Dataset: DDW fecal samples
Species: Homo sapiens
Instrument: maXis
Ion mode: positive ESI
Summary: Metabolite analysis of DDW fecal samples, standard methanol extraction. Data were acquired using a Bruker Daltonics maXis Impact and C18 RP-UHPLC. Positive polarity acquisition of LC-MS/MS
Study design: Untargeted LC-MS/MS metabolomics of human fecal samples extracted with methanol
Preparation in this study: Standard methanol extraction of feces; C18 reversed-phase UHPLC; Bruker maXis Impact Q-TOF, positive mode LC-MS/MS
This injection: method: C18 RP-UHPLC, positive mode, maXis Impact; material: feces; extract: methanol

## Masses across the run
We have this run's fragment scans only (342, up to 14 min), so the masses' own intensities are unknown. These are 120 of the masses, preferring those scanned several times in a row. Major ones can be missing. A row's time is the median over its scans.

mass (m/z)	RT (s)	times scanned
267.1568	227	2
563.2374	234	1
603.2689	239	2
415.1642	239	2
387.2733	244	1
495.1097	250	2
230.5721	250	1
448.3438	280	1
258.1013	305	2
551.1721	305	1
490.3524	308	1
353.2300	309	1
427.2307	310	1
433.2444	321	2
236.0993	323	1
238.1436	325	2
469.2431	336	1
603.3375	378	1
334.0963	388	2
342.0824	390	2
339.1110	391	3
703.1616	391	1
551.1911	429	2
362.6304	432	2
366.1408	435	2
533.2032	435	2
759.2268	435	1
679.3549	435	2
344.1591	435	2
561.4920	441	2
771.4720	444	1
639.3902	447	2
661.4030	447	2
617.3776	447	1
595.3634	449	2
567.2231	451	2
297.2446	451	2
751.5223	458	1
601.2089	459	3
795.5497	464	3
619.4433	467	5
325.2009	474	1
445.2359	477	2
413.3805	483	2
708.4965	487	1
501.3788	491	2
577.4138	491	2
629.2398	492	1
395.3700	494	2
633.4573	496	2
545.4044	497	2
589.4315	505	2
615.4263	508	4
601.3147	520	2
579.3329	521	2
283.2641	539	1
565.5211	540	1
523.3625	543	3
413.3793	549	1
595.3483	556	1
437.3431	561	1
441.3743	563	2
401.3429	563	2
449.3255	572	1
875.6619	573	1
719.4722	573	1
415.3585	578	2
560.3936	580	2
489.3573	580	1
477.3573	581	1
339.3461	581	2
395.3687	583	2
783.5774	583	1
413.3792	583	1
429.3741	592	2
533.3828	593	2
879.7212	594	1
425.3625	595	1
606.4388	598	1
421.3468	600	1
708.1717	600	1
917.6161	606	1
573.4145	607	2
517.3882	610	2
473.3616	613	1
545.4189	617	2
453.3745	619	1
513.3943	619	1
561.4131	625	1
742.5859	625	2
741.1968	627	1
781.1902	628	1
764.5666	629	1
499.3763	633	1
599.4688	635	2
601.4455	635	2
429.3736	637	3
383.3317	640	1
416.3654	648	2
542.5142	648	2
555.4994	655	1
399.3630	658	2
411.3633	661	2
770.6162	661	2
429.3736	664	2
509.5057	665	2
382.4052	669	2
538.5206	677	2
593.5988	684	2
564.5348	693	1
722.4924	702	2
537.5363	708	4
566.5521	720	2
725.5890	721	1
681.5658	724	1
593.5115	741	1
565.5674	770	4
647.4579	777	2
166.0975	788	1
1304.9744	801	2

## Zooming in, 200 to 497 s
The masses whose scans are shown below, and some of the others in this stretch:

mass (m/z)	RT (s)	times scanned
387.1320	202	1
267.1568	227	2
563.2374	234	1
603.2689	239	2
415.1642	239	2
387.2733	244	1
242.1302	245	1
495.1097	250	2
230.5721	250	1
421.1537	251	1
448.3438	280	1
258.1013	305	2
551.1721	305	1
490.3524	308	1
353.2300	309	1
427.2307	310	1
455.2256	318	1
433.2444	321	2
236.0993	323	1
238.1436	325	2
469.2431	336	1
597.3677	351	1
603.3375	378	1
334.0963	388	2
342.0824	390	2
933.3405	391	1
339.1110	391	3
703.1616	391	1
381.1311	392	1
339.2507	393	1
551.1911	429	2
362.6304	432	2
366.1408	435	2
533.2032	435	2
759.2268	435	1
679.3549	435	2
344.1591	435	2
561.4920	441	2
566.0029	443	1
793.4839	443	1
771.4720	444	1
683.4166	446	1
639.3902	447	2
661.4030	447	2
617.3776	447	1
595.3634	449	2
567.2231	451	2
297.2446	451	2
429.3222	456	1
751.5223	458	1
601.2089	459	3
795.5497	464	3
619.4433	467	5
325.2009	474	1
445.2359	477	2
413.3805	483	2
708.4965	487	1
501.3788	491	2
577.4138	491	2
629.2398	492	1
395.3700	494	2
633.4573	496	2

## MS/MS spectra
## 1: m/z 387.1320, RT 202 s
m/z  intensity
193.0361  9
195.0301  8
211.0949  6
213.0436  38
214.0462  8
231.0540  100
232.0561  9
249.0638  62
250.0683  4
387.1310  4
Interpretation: Tentative formulas, best first: C18H19N4O6+ 0.10. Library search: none.

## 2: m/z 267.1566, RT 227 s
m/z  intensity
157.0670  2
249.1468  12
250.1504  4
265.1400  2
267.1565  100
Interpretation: Precursor loses H2O to 249.1468. Tentatively Brassylic acid, O=C(O)CCCCCCCCCCCC(=O)O or a related isomer (C13H24O4, [M+Na]+).
Ranked candidates for C13H24O4 [M+Na]+: Brassylic acid, O=C(O)CCCCCCCCCCCC(=O)O (40%) | 7-Megastigmene-3,5,6,9-tetraol, CC(O)C=CC1(O)C(C)(C)CC(O)CC1(C)O (3%) | none of these (57%)

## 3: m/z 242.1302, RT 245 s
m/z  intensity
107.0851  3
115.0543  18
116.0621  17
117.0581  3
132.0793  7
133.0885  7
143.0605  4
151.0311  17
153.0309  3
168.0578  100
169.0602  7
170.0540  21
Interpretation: Best structure, with high confidence: threo-Dihydrobupropion, CC(NC(C)(C)C)C(O)c1cccc(Cl)c1 (C13H20ClNO, [M+H]+). Likely class: Benzene and substituted derivatives.
Ranked candidates for C13H20ClNO [M+H]+: threo-Dihydrobupropion, CC(NC(C)(C)C)C(O)c1cccc(Cl)c1 (91%) | none of these (9%)

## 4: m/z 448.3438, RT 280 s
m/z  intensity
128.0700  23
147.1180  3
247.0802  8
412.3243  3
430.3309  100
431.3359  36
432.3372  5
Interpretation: Ion formula C27H46NO4+; adduct and structure open.

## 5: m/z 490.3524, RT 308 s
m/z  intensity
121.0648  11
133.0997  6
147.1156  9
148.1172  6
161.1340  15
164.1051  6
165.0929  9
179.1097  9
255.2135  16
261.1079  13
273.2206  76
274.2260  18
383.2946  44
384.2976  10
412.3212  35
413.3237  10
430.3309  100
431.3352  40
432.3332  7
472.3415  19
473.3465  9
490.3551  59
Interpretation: Ion C29H48NO5+, likely [M+H]+ of C29H47NO5; structure open.
Ranked candidates for C29H47NO5 [M+H]+: CC(=O)OC1CC(CO)CNC12OC1CC3C4CCC5CC(O)CCC5(C)C4CCC3(C)C1C2C (in silico) (15%) | CC(=O)OC1CCC2(C)C(CCC3C2CCC2(C)C3CC3OC4(NCC(CO)CC4O)C(C)C32)C1 (in silico) (3%) | none of these (82%)

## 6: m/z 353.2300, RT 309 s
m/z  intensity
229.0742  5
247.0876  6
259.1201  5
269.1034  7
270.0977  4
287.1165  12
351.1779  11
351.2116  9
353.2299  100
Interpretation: Ion formula probably C18H34NaO5+.

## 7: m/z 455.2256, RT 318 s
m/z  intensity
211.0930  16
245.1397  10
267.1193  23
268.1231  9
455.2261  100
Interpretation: Ion formula probably C21H36NaO9+.

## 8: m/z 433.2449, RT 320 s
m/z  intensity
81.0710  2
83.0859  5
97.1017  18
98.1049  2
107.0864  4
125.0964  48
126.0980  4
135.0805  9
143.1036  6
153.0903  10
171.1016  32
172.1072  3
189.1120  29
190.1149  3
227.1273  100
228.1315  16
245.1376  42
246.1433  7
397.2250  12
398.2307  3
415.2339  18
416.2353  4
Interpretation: Fragments: 245.1376 C12H21O5+, 227.1273 C12H19O4+, 125.0964 C8H13O+. Ion formula probably C21H37O9+.

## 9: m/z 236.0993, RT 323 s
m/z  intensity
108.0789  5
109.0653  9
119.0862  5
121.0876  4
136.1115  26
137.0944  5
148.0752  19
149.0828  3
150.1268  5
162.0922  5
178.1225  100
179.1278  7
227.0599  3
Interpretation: By mass alone: 109.0653 C7H9O+. Formula: undetermined. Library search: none.

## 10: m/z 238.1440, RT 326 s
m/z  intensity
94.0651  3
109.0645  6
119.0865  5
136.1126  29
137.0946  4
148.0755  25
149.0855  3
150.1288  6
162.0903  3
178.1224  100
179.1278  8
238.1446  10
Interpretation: Precursor loses C2H4O2 to 178.1224. Ion C13H20NO3+, likely [M+H]+ of C13H19NO3; structure open.

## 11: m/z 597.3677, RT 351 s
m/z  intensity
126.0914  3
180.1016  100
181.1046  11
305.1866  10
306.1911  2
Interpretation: Assigned product ions: 305.1866 C17H25N2O3+, 180.1016 C10H14NO2+. [M+H]+ of C33H48N4O6, probably Stercobilinogen, CCC1C(=O)NC(Cc2[nH]c(Cc3[nH]c(CC4NC(=O)C(C)C4CC)c(C)c3CCC(=O)O)c(CCC(=O)O)c2C)C1C.
Ranked candidates for C33H48N4O6 [M+H]+: Stercobilinogen, CCC1C(=O)NC(Cc2[nH]c(Cc3[nH]c(CC4NC(=O)C(C)C4CC)c(C)c3CCC(=O)O)c(CCC(=O)O)c2C)C1C (72%) | none of these (28%)

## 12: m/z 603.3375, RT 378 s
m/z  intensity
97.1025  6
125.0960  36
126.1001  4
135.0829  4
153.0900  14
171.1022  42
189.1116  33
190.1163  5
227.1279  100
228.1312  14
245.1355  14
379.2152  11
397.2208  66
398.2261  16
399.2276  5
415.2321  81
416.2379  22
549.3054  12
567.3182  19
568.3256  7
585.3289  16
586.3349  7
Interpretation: Fragments: 415.2321 C21H35O8+, 397.2208 C21H33O7+, 227.1279 C12H19O4+, 171.1022 C9H15O3+. Ion formula probably C30H51O12+.

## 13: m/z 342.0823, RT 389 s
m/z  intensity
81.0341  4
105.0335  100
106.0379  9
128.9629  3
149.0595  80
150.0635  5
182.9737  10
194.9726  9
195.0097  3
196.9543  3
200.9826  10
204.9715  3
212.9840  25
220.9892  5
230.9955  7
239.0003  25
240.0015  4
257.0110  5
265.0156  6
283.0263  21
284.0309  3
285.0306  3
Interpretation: Probably not a sample metabolite as such: calcium adduct ion, CaC17H19N2OCl+.

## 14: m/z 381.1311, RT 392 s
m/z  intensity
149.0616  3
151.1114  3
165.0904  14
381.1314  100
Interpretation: Assigned ions: 165.0904 C10H13O2+, 151.1114 C10H15O+. Ion formula probably C20H22NaO6+.
Ranked candidates for C20H22O6 [M+Na]+: COc1cc(C=CC(=O)OCCc2ccc(OC)c(OC)c2)ccc1O (26%) | COC1=C(O)C=CC(C=CCOC(=O)C=Cc2ccc(O)c(OC)c2)C1 (3%) | none of these (71%)

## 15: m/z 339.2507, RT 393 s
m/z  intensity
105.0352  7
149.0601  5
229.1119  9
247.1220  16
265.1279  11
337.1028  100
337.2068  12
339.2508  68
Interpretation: Ion formula probably C18H36NaO4+. This ion alone may not settle the call. Much of the strong signal is not assigned to this ion.

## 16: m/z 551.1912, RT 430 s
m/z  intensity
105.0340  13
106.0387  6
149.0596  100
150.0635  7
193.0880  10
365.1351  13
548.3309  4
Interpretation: Ion C30H31O10+, likely [M+H]+ of C30H30O10; structure open. This scan alone may not settle the call.
Ranked candidates for C30H30O10 [M+H]+: O=C(OCCOCCOC(=O)c1ccccc1C(=O)OCCOCCOC(=O)c1ccccc1)c1ccccc1 (in silico) (14%) | none of these (86%)

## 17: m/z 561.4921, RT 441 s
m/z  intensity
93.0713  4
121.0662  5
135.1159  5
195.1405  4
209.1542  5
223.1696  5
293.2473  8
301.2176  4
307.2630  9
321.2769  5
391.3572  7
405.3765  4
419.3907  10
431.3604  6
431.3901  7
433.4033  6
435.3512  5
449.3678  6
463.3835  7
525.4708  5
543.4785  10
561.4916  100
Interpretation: Ion formula C36H65O4+; adduct and structure open.

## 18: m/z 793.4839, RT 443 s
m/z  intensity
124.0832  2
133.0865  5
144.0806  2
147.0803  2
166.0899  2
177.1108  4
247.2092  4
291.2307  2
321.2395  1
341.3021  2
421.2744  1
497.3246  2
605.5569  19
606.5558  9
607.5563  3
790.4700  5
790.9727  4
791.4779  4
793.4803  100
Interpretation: By mass alone: 144.0806 C10H10N+, 133.0865 C6H13O3+. Possible markers: 133.0865 (polyethylene glycol unit). Formula: undetermined. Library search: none.

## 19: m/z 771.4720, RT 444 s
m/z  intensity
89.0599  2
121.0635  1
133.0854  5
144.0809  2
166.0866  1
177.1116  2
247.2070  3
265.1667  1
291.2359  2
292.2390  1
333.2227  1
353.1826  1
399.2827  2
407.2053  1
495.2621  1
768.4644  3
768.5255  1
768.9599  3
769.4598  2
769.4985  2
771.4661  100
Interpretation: By mass alone: 144.0809 C10H10N+, 89.0599 C4H9O2+. Possible markers: 89.0599 (polyethylene glycol unit). Formula: undetermined. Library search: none.

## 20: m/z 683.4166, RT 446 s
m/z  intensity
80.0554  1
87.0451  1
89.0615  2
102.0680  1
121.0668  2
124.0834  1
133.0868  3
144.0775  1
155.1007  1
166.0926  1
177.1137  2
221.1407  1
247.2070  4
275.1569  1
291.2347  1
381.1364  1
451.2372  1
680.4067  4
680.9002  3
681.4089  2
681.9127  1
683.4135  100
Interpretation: By mass alone: 133.0868 C6H13O3+, 87.0451 C4H7O2+. Possible markers: 133.0868 (polyethylene glycol unit). Formula: undetermined. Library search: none.

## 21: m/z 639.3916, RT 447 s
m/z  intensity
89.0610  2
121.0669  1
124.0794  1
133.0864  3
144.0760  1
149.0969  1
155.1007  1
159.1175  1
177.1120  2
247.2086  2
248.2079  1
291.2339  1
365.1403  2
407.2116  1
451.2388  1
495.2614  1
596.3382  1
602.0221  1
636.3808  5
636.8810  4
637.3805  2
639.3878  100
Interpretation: By mass alone: 159.1175 C12H15+, 149.0969 C10H13O+, 144.0760 C5H10N3O2+, 133.0864 C6H13O3+. Possible markers: 133.0864 (polyethylene glycol unit). Formula: undetermined. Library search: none.

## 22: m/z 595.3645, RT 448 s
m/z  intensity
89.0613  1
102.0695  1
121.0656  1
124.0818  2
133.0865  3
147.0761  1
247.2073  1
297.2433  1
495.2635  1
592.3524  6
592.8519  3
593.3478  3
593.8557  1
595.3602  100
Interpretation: By mass alone: 147.0761 C5H11N2O3+, 133.0865 C6H13O3+, 121.0656 C8H9O+. Possible markers: 133.0865 (polyethylene glycol unit). Formula: undetermined. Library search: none.

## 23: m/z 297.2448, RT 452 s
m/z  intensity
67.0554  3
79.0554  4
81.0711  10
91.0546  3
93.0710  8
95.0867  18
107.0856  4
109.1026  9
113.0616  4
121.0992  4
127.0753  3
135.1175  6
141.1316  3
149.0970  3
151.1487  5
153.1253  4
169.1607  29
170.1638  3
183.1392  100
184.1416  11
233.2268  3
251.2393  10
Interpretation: Precursor loses CH2O2 to 251.2393. Ion formula C18H33O3+; adduct and structure open. This scan alone may not settle the call.

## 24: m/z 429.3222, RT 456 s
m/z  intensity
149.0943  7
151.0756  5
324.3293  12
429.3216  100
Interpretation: Ion formula probably C22H46NaO6+. This scan alone may not settle the call.

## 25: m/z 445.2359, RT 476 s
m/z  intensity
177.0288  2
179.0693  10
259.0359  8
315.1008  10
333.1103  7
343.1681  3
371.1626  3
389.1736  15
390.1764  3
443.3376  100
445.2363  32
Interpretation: Precursor loses C4H8 to 389.1736. Ion formula probably C20H39NaO7P+. Much of the strong signal is not assigned to this ion.

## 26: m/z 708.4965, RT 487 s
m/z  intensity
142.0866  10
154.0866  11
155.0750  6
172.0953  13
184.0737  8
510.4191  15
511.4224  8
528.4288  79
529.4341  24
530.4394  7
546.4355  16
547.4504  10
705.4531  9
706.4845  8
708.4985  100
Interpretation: Precursor loses C6H12O6 to 528.4288. By mass alone: 142.0866 C7H12NO2+. Formula: undetermined. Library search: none.

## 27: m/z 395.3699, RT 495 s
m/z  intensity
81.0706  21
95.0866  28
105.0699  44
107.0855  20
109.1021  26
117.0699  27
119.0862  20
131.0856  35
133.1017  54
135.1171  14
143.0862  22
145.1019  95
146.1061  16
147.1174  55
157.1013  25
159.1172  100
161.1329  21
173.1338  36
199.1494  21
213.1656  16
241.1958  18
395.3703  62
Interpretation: Ion formula probably C29H47+.
Ranked candidates: Ikshusterol, CCC(CCC(C)C1CCC2C3C(O)C=C4CC(O)CCC4(C)C3CCC12C)C(C)C as [M+H-2H2O]+ (19%) | Stigmast-4-ene-3,6-diol, CCC(CCC(C)C1CCC2C3CC(O)C4=CC(O)CCC4(C)C3CCC12C)C(C)C as [M+H-2H2O]+ (4%) | CCC(CCC(C)C1CCC2C3C=CC4=CC=CCC4(C)C3CCC12C)C(C)C as [M+H]+ (4%) | none of these (73%)

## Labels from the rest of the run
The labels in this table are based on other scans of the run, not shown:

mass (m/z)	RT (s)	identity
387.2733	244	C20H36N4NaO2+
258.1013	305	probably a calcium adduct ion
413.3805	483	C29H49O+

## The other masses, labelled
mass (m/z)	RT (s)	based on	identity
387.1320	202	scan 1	unassigned
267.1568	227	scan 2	tentatively Brassylic acid or an isomer, C13H24O4 [M+Na]+, usually a lab contaminant
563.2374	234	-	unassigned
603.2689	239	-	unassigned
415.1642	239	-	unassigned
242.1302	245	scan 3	threo-Dihydrobupropion, C13H20ClNO [M+H]+
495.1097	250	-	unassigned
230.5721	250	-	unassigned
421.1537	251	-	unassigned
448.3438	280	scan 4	C27H46NO4+
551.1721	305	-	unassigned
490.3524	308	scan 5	probably C29H47NO5 [M+H]+
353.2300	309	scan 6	tentatively C18H34NaO5+
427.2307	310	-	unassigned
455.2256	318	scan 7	tentatively C21H36NaO9+
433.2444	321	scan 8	tentatively C21H37O9+
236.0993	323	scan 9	unassigned
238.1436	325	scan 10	probably C13H19NO3 [M+H]+
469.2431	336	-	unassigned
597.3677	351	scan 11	likely Stercobilinogen, C33H48N4O6 [M+H]+
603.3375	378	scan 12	tentatively C30H51O12+
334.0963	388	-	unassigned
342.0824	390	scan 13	probably a calcium adduct ion
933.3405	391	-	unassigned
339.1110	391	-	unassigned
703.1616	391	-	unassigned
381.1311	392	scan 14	tentatively C20H22NaO6+
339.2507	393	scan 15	tentatively C18H36NaO4+ (the spectrum may be mixed)
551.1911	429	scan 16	probably C30H30O10 [M+H]+
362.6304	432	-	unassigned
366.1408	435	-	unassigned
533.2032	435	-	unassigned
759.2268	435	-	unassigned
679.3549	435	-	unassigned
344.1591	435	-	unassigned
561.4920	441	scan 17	C36H65O4+
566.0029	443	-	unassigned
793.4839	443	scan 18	unassigned
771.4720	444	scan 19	unassigned
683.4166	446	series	probably an ethoxylated polymer, one of a series 44.026 Da apart in neutral mass
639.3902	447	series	probably an ethoxylated polymer, one of a series 44.026 Da apart in neutral mass
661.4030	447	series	probably an ethoxylated polymer, one of a series 44.026 Da apart in neutral mass
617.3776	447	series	probably an ethoxylated polymer, one of a series 44.026 Da apart in neutral mass
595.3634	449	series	probably an ethoxylated polymer, one of a series 44.026 Da apart in neutral mass
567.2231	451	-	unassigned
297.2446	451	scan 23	probably C18H33O3+
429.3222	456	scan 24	tentatively C22H46NaO6+
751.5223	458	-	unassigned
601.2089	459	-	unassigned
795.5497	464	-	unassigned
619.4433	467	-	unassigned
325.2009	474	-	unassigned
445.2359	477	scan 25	tentatively C20H39NaO7P+ (the spectrum may be mixed)
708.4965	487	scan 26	unassigned
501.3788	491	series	probably an ethoxylated polymer, one of a series 44.026 Da apart in neutral mass
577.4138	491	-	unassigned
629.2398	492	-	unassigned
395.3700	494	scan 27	tentatively C29H47+
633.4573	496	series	probably an ethoxylated polymer, one of a series 44.026 Da apart in neutral mass